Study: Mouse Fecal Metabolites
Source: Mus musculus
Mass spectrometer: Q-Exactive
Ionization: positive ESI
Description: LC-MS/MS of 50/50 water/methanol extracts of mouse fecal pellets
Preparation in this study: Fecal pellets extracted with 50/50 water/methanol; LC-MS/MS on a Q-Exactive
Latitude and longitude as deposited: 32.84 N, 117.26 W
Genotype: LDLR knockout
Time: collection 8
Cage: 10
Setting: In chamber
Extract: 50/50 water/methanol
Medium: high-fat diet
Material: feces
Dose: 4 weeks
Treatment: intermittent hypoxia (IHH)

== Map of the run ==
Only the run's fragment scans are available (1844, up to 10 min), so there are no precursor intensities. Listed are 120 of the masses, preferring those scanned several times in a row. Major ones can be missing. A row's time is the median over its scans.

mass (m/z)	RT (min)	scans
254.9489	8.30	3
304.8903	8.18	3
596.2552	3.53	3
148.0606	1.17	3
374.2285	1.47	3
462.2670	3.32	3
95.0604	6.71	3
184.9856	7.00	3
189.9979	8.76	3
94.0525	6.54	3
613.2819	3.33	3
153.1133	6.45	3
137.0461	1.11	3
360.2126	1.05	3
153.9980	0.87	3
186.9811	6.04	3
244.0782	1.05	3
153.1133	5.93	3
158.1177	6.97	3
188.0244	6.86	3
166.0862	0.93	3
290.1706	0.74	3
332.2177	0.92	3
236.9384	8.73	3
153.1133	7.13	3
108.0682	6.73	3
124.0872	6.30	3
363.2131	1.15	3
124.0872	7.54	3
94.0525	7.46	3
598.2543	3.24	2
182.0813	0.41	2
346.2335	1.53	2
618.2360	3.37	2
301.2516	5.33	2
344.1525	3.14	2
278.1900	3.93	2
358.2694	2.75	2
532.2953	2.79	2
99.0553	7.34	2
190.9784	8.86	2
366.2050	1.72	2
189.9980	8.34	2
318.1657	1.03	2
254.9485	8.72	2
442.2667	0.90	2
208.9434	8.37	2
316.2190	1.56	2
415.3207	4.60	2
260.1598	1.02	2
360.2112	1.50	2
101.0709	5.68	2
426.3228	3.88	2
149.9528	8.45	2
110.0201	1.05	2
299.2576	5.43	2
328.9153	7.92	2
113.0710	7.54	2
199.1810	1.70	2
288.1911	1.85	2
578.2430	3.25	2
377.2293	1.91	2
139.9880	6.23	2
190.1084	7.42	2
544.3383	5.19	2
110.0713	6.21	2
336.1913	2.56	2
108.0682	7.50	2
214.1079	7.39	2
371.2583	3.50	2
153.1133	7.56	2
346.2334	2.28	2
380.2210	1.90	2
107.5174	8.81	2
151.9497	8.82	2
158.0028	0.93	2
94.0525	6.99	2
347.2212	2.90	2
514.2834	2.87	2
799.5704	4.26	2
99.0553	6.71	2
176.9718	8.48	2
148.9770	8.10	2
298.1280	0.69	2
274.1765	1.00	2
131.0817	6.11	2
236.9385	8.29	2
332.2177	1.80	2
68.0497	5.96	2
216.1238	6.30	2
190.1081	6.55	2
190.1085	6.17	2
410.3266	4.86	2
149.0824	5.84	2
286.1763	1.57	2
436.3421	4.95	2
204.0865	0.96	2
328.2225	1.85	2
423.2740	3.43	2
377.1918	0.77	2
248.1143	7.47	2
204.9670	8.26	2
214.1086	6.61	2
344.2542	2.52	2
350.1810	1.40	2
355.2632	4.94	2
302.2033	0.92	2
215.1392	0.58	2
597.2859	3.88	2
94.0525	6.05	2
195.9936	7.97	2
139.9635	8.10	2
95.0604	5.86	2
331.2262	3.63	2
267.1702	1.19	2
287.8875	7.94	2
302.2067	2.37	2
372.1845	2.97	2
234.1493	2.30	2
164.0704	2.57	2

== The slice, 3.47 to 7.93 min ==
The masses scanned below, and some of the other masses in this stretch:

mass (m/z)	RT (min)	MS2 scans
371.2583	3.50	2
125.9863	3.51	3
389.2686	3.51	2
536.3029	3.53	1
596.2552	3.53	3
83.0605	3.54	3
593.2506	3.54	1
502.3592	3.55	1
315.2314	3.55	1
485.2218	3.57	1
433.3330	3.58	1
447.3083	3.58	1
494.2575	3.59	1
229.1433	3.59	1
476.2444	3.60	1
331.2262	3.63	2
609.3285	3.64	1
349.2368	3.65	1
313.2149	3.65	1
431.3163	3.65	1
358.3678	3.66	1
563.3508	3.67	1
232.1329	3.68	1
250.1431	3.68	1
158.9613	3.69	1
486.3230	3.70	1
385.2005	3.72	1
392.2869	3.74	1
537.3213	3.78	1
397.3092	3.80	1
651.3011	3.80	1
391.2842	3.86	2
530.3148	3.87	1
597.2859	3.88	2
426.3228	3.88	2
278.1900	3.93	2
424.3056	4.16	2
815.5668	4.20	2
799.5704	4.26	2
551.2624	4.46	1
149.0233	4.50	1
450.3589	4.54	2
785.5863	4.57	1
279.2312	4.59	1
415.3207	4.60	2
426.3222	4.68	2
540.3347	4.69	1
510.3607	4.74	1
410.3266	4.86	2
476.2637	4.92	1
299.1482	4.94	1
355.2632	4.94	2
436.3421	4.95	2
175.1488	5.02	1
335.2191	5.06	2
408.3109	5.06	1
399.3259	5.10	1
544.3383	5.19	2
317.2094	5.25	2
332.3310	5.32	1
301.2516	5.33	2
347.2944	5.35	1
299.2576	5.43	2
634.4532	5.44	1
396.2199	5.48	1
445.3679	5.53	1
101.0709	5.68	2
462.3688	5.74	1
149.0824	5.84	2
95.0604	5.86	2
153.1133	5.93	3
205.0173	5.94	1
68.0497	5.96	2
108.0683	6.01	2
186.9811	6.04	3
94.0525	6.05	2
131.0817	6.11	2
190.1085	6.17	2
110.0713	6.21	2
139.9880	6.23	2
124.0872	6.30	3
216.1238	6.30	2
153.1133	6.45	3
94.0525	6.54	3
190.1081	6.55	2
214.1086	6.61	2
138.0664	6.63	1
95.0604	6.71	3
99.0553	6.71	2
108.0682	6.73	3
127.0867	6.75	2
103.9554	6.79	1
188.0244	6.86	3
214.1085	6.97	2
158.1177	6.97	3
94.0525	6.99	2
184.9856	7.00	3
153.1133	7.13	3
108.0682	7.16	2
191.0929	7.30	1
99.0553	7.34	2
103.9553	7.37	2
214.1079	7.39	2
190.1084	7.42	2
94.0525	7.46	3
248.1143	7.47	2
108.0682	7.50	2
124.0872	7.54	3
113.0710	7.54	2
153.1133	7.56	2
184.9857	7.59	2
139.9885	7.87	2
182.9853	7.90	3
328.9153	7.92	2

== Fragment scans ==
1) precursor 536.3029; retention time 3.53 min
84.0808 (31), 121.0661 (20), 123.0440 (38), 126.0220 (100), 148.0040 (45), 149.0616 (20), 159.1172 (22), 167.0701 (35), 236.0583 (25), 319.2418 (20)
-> By mass alone: 159.1172 C12H15+, 84.0808 C5H10N+. Often a marker: 84.0808 (lysine or pipecolate immonium); isomers are possible.

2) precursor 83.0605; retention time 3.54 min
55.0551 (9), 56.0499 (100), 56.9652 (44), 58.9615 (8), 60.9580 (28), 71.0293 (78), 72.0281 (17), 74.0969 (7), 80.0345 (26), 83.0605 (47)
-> Ion formula C4H7N2+; adduct and structure open. A better scan would help confirm this. Some main peaks are unassigned, so the spectrum may be mixed.

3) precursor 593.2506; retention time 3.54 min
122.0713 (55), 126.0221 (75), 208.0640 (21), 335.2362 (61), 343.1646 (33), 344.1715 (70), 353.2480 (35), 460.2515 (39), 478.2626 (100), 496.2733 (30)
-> Unknown.

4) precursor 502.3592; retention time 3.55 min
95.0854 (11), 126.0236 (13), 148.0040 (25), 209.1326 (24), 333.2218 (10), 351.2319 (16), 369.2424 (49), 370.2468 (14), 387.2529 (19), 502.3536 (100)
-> By mass alone: 95.0854 C7H11+.

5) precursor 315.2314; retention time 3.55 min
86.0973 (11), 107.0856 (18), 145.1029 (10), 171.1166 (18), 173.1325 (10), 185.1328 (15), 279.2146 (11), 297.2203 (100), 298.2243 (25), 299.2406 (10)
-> Precursor loses H2O to 297.2203. By mass alone: 173.1325 C13H17+, 171.1166 C13H15+, 107.0856 C8H11+, 86.0973 C5H12N+.

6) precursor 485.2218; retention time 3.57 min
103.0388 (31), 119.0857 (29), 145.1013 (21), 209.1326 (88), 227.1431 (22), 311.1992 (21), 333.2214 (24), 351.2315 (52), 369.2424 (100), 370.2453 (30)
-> Likely formula C24H36O8S ([M+H]+, ion C24H37O8S+). Class: Steroids and steroid derivatives.
Fragment ions:
- 103.0388 C4H7O3+
- 119.0857 C9H11+
- 145.1013 C11H13+
- 209.1326 C16H17+
- 227.1431 C16H19O+
- 311.1992 C21H27O2+

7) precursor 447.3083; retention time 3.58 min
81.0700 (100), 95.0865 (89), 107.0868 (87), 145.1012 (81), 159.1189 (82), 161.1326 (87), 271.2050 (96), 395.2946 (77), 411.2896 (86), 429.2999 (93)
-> Ion formula C27H43O5+; adduct and structure open. A better scan would help confirm this.

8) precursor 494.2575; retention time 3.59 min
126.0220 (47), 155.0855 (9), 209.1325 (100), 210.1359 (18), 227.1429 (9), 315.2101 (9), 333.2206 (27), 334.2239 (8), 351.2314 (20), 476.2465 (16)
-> Level 3: related to the [M+H]+ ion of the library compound, CC(CCC(=O)NCCS(=O)(=O)O)C1CCC2C3C=CC4CC(=O)CCC4(C)C3CC(O)C12C, with -H2 (-2.0157 Da). So [M+H]+ of C26H39NO6S. The link is tentative.
Fragment ions:
- 126.0220 C2H8NO3S+
- 155.0855 C12H11+
- 209.1325 C16H17+
- 227.1429 C16H19O+
- 315.2101 C24H27+
- 333.2206 C24H29O+
- 351.2314 C24H31O2+
- 476.2465 C26H38NO5S+ (loss of H2O)

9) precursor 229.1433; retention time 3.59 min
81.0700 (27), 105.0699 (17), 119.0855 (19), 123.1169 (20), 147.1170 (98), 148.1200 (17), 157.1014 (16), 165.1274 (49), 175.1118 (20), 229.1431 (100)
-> Likely the lipid FA 12:2;O2 (C12H20O4, [M+H]+).
Fragment ions:
- 81.0700 C6H9+
- 105.0699 C8H9+
- 119.0855 C9H11+
- 123.1169 C9H15+
- 147.1170 C11H15+
- 157.1014 C12H13+
- 165.1274 C11H17O+ (loss of CH2O2 + H2O)
- 175.1118 C12H15O+ (loss of 3 H2O)
- 229.1431 C12H21O4+ (precursor)

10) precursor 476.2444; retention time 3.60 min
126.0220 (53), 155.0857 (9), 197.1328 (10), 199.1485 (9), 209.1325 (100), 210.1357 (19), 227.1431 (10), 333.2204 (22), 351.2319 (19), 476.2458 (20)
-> Elutes with scan 8, and the two masses fit one molecule, C26H39NO6S, as [M+H]+ there and [M+H-H2O]+ here. That would make the ion C26H38NO5S+.
Fragment ions:
- 126.0220 C2H8NO3S+
- 155.0857 C12H11+
- 197.1328 C15H17+
- 199.1485 C15H19+
- 209.1325 C16H17+
- 227.1431 C16H19O+
- 333.2204 C24H29O+
- 351.2319 C24H31O2+
- 476.2458 C26H38NO5S+ (precursor)

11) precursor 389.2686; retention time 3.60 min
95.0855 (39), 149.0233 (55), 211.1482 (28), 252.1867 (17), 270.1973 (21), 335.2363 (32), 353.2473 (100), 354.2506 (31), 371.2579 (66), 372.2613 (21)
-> Ion formula C24H37O4+; adduct and structure open.
Fragment ions:
- 95.0855 C7H11+
- 149.0233 C8H5O3+
- 211.1482 C16H19+
- 252.1867 C19H24+•
- 270.1973 C19H26O+•
- 335.2363 C24H31O+ (loss of 3 H2O)
- 353.2473 C24H33O2+ (loss of 2 H2O)
- 371.2579 C24H35O3+ (loss of H2O)

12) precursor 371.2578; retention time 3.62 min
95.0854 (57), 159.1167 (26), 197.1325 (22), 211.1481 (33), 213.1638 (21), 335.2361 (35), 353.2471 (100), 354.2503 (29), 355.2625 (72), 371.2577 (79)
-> Ion formula C24H35O3+; adduct and structure open.
Fragment ions:
- 95.0854 C7H11+
- 159.1167 C12H15+
- 197.1325 C15H17+
- 211.1481 C16H19+
- 213.1638 C16H21+
- 335.2361 C24H31O+ (loss of 2 H2O)
- 353.2471 C24H33O2+ (loss of H2O)
- 371.2577 C24H35O3+ (precursor)

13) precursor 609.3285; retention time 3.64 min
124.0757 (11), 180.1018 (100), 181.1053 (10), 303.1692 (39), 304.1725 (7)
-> Ion formula probably C33H45N4O7+. Class: Tetrapyrroles and derivatives.
Fragment ions:
- 124.0757 C7H10NO+
- 180.1018 C10H14NO2+
- 303.1692 C17H23N2O3+

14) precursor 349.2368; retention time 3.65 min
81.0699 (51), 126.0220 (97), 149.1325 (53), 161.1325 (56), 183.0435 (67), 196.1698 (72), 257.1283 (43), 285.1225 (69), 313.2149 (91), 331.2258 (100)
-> Ion formula C21H33O4+; adduct and structure open.
Fragment ions:
- 81.0699 C6H9+
- 149.1325 C11H17+
- 161.1325 C12H17+
- 313.2149 C21H29O2+ (loss of 2 H2O)
- 331.2258 C21H31O3+ (loss of H2O)
Ranked candidates for C21H32O4 [M+H]+:
- Alfadolone, CC12CC(=O)C3C(CCC4CC(O)CCC43C)C1CCC2C(=O)CO 0.08
- CC(=O)C1(O)CCC2C3CCC4CC(O)CCC4(C)C3C(=O)CC21C 0.04
- CC12CCC(O)CC1CCC1C2C(=O)CC2(C)C1CCC(=O)C2(C)O 0.04
- not listed 0.84

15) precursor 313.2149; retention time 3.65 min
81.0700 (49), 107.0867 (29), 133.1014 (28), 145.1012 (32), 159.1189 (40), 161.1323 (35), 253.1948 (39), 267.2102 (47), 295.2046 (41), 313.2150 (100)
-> Precursor loses H2O to 295.2046, CH2O2 to 267.2102, C2H4O2 to 253.1948. By mass alone: 161.1323 C12H17+, 145.1012 C11H13+, 133.1014 C10H13+, 81.0700 C6H9+.

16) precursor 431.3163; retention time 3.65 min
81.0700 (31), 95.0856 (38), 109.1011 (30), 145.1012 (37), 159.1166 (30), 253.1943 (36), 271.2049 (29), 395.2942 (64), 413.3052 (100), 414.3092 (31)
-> Ion formula C27H43O4+; adduct and structure open. Class: Steroids and steroid derivatives.
Fragment ions:
- 81.0700 C6H9+
- 95.0856 C7H11+
- 109.1011 C8H13+
- 145.1012 C11H13+
- 159.1166 C12H15+
- 253.1943 C19H25+
- 271.2049 C19H27O+
- 395.2942 C27H39O2+ (loss of 2 H2O)
- 413.3052 C27H41O3+ (loss of H2O)

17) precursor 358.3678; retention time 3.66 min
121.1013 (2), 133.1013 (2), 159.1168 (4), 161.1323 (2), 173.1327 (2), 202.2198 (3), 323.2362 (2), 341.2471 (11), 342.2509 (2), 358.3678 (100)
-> Ion formula probably C22H48NO2+. A better scan would help confirm this.

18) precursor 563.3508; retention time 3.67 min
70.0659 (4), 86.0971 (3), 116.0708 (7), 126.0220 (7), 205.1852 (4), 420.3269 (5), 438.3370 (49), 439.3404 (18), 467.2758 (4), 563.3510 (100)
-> By mass alone: 116.0708 C5H10NO2+, 86.0971 C5H12N+, 70.0659 C4H8N+. Formula candidates: C31H51N2O5S+, score 0.08.

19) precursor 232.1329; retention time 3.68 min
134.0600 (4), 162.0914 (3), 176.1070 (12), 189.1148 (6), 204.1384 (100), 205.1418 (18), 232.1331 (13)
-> Ion formula C14H18NO2+; adduct and structure open.
Fragment ions:
- 176.1070 C11H14NO+ (loss of C3H4O)
- 204.1384 C13H18NO+ (loss of CO)
- 232.1331 C14H18NO2+ (precursor)

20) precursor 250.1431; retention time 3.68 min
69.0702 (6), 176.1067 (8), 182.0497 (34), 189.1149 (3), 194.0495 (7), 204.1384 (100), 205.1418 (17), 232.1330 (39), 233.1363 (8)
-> Ion formula C14H20NO3+; adduct and structure open.
Fragment ions:
- 69.0702 C5H9+
- 176.1067 C11H14NO+ (loss of C3H6O2)
- 204.1384 C13H18NO+ (loss of CH2O2)
- 232.1330 C14H18NO2+ (loss of H2O)

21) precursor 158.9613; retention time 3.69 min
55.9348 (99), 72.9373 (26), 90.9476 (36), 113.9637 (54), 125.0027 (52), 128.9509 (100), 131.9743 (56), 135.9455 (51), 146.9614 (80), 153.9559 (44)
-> Reads as salt cluster ion.

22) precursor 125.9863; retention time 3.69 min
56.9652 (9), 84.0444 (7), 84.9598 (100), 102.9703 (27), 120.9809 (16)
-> Reads as calcium adduct ion (CaC3H4NO2+).

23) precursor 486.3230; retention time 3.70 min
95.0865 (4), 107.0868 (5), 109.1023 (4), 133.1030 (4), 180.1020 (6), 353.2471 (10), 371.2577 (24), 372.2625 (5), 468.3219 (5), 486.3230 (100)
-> Ion formula probably C29H44NO5+.

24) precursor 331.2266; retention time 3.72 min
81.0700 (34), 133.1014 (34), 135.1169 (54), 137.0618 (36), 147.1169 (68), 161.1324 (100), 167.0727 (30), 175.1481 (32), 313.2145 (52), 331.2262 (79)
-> Ion formula C21H31O3+; adduct and structure open. Class: Steroids and steroid derivatives.
Fragment ions:
- 81.0700 C6H9+
- 133.1014 C10H13+
- 135.1169 C10H15+
- 147.1169 C11H15+
- 161.1324 C12H17+
- 175.1481 C13H19+
- 313.2145 C21H29O2+ (loss of H2O)
- 331.2262 C21H31O3+ (precursor)

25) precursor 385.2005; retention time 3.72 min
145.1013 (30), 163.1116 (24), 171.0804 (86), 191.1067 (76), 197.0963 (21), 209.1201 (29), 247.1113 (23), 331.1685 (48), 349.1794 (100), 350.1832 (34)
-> Ion formula probably C23H29O5+.
Fragment ions:
- 145.1013 C11H13+
- 163.1116 C11H15O+
- 171.0804 C12H11O+
- 191.1067 C12H15O2+
- 197.0963 C14H13O+
- 331.1685 C23H23O2+ (loss of 3 H2O)
- 349.1794 C23H25O3+ (loss of 2 H2O)

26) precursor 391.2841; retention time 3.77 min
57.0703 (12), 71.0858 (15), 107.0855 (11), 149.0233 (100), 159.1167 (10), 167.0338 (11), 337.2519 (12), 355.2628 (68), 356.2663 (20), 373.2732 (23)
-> Ion formula C24H39O4+; adduct and structure open. Class: Steroids and steroid derivatives.
Fragment ions:
- 57.0703 C4H9+
- 71.0858 C5H11+
- 107.0855 C8H11+
- 149.0233 C8H5O3+
- 159.1167 C12H15+
- 167.0338 C8H7O4+
- 337.2519 C24H33O+ (loss of 3 H2O)
- 355.2628 C24H35O2+ (loss of 2 H2O)
- 373.2732 C24H37O3+ (loss of H2O)

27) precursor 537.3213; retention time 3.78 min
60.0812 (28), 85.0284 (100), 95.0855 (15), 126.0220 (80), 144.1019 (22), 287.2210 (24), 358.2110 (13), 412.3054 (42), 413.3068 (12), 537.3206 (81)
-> Likely formula C25H48N2O8S ([M+H]+, ion C25H49N2O8S+).
Fragment ions:
- 60.0812 C3H10N+
- 85.0284 C4H5O2+
- 95.0855 C7H11+
- 126.0220 C2H8NO3S+
- 144.1019 C7H14NO2+
- 287.2210 C16H31O4+
- 358.2110 C17H30N2O6+•
- 412.3054 C23H42NO5+
- 537.3206 C25H49N2O8S+ (precursor)
Ranked candidates for C25H48N2O8S [M+H]+:
- C[N+](C)(C)CC(CC(=O)[O-])OC(=O)CCCCCCCCCCCCCCC(=O)NCCS(=O)(=O)O (in silico) 0.21
- not listed 0.79

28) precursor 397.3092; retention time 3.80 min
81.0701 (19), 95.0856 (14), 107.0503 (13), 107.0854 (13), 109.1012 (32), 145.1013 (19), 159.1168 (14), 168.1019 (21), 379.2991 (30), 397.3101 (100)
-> Ion formula C27H41O2+; adduct and structure open.
Fragment ions:
- 81.0701 C6H9+
- 95.0856 C7H11+
- 107.0503 C7H7O+
- 107.0854 C8H11+
- 109.1012 C8H13+
- 145.1013 C11H13+
- 159.1168 C12H15+
- 379.2991 C27H39O+ (loss of H2O)
- 397.3101 C27H41O2+ (precursor)

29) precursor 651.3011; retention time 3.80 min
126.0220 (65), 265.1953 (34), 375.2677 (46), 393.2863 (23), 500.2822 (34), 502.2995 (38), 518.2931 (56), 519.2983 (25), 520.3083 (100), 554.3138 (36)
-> No confident match or formula.

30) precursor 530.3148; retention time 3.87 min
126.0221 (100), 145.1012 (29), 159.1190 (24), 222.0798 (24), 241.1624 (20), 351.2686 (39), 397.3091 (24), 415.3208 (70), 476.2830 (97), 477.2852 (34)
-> Likely formula C27H47NO7S ([M+H]+, ion C27H48NO7S+). Class: Steroids and steroid derivatives.
Fragment ions:
- 126.0221 C2H8NO3S+
- 145.1012 C11H13+
- 222.0798 C8H16NO4S+
- 241.1624 C14H25OS+
- 351.2686 C25H35O+
- 476.2830 C27H42NO4S+ (loss of 3 H2O)
Ranked candidates for C27H47NO7S [M+H]+:
- CC(CCCC(=O)NCCS(=O)(=O)O)C1CCC2C3C(O)CC4CC(O)CCC4(C)C3CC(O)C12C (in silico) 0.14
- not listed 0.86

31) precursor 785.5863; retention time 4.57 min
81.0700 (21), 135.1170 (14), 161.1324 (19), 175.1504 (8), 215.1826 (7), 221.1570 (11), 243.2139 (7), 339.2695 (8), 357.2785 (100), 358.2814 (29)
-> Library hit: Deoxycholic acid; C24H40O4; [2M+H]+; CC(CCC(=O)O)C1CCC2C3CCC4CC(O)CCC4(C)C3CC(O)C12C. Could also be ChenoDeoxyCholic acid (CC(CCC(=O)O)C1CCC2C3C(O)CC4CC(O)CCC4(C)C3CCC12C).
Fragment ions:
- 81.0700 C6H9+
- 135.1170 C10H15+
- 161.1324 C12H17+
- 339.2695 C24H35O+
- 357.2785 C24H37O2+

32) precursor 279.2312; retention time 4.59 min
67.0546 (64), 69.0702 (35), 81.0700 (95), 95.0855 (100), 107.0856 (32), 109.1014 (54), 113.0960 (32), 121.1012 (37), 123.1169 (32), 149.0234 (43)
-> FA 18:2;O, C18H32O3, [M+H-H2O]+ (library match).
Fragment ions:
- 67.0546 C5H7+
- 69.0702 C5H9+
- 81.0700 C6H9+
- 95.0855 C7H11+
- 107.0856 C8H11+
- 109.1014 C8H13+
- 113.0960 C7H13O+
- 121.1012 C9H13+
- 123.1169 C9H15+

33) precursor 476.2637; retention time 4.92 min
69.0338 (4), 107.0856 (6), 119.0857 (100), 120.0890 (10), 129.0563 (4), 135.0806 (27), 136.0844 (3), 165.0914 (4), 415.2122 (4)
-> Ion C26H38NO7+; neutral C26H34O7, RDBE 10; structure open.
Fragment ions:
- 69.0338 C4H5O+
- 107.0856 C8H11+
- 119.0857 C9H11+
- 135.0806 C9H11O+
- 415.2122 C24H31O6+ (loss of C2H7NO)

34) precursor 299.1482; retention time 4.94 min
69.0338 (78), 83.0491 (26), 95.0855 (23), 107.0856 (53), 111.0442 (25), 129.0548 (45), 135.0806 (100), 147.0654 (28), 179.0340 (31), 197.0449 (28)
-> Ion formula C15H23O6+; adduct and structure open. Another ion of the same compound would help confirm this.
Fragment ions:
- 69.0338 C4H5O+
- 83.0491 C5H7O+
- 95.0855 C7H11+
- 107.0856 C8H11+
- 111.0442 C6H7O2+
- 129.0548 C6H9O3+
- 135.0806 C9H11O+
- 147.0654 C6H11O4+
- 197.0449 C9H9O5+

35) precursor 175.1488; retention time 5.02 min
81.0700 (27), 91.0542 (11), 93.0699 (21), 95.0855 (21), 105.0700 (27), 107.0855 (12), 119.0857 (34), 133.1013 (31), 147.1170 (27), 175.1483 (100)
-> Ion formula C13H19+; adduct and structure open.
Fragment ions:
- 81.0700 C6H9+ (loss of C7H10)
- 91.0542 C7H7+ (loss of C6H12)
- 93.0699 C7H9+ (loss of C6H10)
- 95.0855 C7H11+ (loss of C6H8)
- 105.0700 C8H9+ (loss of C5H10)
- 107.0855 C8H11+ (loss of C5H8)
- 119.0857 C9H11+ (loss of C4H8)
- 133.1013 C10H13+ (loss of C3H6)
- 147.1170 C11H15+ (loss of C2H4)
- 175.1483 C13H19+ (precursor)

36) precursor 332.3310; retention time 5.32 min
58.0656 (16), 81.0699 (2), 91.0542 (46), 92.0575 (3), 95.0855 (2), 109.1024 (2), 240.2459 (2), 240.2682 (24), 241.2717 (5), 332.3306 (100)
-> Ion formula C23H42N+; adduct and structure open.
Fragment ions:
- 58.0656 C3H8N+
- 81.0699 C6H9+
- 91.0542 C7H7+
- 95.0855 C7H11+
- 240.2682 C16H34N+ (loss of C7H8)
- 332.3306 C23H42N+ (precursor)

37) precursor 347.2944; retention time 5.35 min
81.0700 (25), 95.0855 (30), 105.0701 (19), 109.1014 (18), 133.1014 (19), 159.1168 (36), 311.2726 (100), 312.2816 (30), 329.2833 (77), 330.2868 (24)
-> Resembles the [M+H]+ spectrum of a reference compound (CC(C)CCCC(C)C1CCC2C3CC4OC45CC(O)CCC5(C)C3CCC12C, m/z 403.3571); the precursor differs by -C4H8. So [M+H]+ of C23H38O2. The link is tentative.
Fragment ions:
- 81.0700 C6H9+
- 95.0855 C7H11+
- 105.0701 C8H9+
- 109.1014 C8H13+
- 133.1014 C10H13+
- 159.1168 C12H15+
- 311.2726 C23H35+ (loss of 2 H2O)
- 329.2833 C23H37O+ (loss of H2O)

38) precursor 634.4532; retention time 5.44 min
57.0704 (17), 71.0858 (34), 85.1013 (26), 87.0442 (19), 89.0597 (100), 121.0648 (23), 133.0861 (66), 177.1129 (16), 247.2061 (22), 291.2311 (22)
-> [M+NH4]+, C33H60O10, CCCCCCCCCc1ccc(OCCOCCOCCOCCOCCOCCOCCOCCOCCO)cc1, Nonoxynol-9 [level 2] No standard was run, so an isomer is possible.
Fragment ions:
- 57.0704 C4H9+ from *CCCC
- 71.0858 C5H11+ from *CCCCC
- 85.1013 C6H13+ from *CCCCCC
- 87.0442 C4H7O2+
- 89.0597 C4H9O2+ from *CCOCCO
- 121.0648 C8H9O+
- 133.0861 C6H13O3+ from *CCOCCOCCO
- 177.1129 C8H17O4+ from *CCOCCOCCOCCO
- 247.2061 C17H27O+ from *CCOc1ccc(CCCCCCCCC)cc1
- 291.2311 C19H31O2+ from *CCOCCOc1ccc(CCCCCCCCC)cc1

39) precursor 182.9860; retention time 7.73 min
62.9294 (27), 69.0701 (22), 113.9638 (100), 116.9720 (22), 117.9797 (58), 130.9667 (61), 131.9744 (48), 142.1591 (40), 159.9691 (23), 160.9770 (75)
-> Reads as inorganic or metal-containing ion. A better scan would help confirm this.

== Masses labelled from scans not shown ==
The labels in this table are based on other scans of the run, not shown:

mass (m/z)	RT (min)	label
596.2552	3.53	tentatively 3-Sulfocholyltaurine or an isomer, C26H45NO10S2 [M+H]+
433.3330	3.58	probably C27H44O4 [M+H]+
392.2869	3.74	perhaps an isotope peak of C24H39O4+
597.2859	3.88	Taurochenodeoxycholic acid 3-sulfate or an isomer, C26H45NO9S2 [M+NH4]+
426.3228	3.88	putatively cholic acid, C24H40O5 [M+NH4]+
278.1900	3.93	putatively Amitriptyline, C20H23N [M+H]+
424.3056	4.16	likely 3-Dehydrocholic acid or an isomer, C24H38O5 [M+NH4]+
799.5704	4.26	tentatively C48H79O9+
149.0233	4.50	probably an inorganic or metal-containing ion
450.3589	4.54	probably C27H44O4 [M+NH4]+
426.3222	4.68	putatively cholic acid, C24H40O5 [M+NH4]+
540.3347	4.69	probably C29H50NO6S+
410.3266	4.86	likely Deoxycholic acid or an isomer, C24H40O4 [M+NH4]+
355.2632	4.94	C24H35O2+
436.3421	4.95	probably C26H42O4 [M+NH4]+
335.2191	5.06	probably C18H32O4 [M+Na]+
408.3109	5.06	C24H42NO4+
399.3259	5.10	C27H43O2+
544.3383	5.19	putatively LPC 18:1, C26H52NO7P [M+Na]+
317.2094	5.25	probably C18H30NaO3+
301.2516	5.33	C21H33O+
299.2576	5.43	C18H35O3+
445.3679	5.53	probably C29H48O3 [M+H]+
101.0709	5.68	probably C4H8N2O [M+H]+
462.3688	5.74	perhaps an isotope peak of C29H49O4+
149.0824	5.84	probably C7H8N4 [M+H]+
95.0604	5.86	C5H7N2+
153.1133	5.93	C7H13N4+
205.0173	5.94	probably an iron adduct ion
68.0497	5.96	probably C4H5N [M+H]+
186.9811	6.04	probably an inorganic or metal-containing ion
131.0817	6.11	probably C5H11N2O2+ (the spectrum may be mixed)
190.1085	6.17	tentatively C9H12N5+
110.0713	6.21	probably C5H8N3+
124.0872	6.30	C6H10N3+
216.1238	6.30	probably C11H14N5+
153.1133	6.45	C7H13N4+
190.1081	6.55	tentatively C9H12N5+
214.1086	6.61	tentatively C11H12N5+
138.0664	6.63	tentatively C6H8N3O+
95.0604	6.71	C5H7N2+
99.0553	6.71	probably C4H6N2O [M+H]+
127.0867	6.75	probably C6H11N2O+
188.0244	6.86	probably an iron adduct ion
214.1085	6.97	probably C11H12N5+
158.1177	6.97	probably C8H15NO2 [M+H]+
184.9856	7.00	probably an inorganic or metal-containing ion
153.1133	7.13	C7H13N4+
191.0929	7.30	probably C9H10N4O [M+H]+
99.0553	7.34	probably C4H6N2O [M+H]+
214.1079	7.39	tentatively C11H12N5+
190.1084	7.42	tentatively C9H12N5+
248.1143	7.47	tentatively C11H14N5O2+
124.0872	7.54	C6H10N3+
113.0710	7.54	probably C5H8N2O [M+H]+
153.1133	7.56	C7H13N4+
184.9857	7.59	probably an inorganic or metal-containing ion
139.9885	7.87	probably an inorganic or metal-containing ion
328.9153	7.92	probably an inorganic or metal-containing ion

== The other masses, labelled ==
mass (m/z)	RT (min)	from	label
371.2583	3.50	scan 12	C24H35O3+
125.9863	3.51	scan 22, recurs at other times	probably a calcium adduct ion (perhaps background, or a peak's tail)
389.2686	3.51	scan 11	C24H37O4+
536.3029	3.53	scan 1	no label
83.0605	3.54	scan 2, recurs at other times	probably C4H7N2+ (the spectrum may be mixed) (perhaps background, or a peak's tail)
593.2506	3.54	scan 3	no label
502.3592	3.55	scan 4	no label
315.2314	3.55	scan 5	no label
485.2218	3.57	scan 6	probably C24H36O8S [M+H]+
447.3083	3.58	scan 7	probably C27H43O5+
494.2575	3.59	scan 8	probably C26H39NO6S [M+H]+
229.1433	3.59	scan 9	likely FA 12:2;O2, C12H20O4 [M+H]+
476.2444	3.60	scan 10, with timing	probably [M+H-H2O]+ of the molecule that gives 494.2575 (C26H39NO6S)
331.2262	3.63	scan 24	C21H31O3+
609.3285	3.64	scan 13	tentatively C33H45N4O7+
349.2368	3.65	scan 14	C21H33O4+
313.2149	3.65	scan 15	no label
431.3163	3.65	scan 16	C27H43O4+
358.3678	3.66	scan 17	tentatively C22H48NO2+
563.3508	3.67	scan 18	no label
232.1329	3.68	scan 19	C14H18NO2+
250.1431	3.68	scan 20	C14H20NO3+
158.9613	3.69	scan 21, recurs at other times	probably a salt cluster ion (perhaps background, or a peak's tail)
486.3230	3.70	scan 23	tentatively C29H44NO5+
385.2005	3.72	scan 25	tentatively C23H29O5+
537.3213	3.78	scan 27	probably C25H48N2O8S [M+H]+
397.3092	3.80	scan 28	C27H41O2+
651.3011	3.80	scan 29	no label
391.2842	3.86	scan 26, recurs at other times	C24H39O4+ (perhaps background, or a peak's tail)
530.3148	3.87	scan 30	probably C27H47NO7S [M+H]+
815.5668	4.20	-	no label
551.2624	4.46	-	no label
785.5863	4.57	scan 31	putatively Deoxycholic acid or an isomer, C24H40O4 [2M+H]+
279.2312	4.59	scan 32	putatively FA 18:2;O, C18H32O3 [M+H-H2O]+
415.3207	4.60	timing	probably [M+H-H2O]+ of the molecule that gives 450.3589 (C27H44O4)
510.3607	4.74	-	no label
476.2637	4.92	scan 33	C26H38NO7+
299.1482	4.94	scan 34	probably C15H23O6+
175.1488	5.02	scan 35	C13H19+
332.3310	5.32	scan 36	C23H42N+
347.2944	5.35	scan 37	probably C23H38O2 [M+H]+
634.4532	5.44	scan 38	putatively Nonoxynol-9, C33H60O10 [M+NH4]+, usually a lab contaminant
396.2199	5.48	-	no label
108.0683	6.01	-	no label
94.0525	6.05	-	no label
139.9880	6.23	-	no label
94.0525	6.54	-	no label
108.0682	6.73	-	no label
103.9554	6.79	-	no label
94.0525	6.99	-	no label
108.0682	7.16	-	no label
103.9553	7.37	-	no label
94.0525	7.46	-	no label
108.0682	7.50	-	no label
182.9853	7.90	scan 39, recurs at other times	probably an inorganic or metal-containing ion (perhaps background, or a peak's tail)

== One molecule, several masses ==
- At 3.59 min, 2 masses probably come from one molecule, C26H39NO6S: 494.2575 [M+H]+ and 476.2444 [M+H-H2O]+.
- At 4.54 min, 2 masses probably come from one molecule, C27H44O4: 450.3589 [M+NH4]+ and 415.3207 [M+H-H2O]+.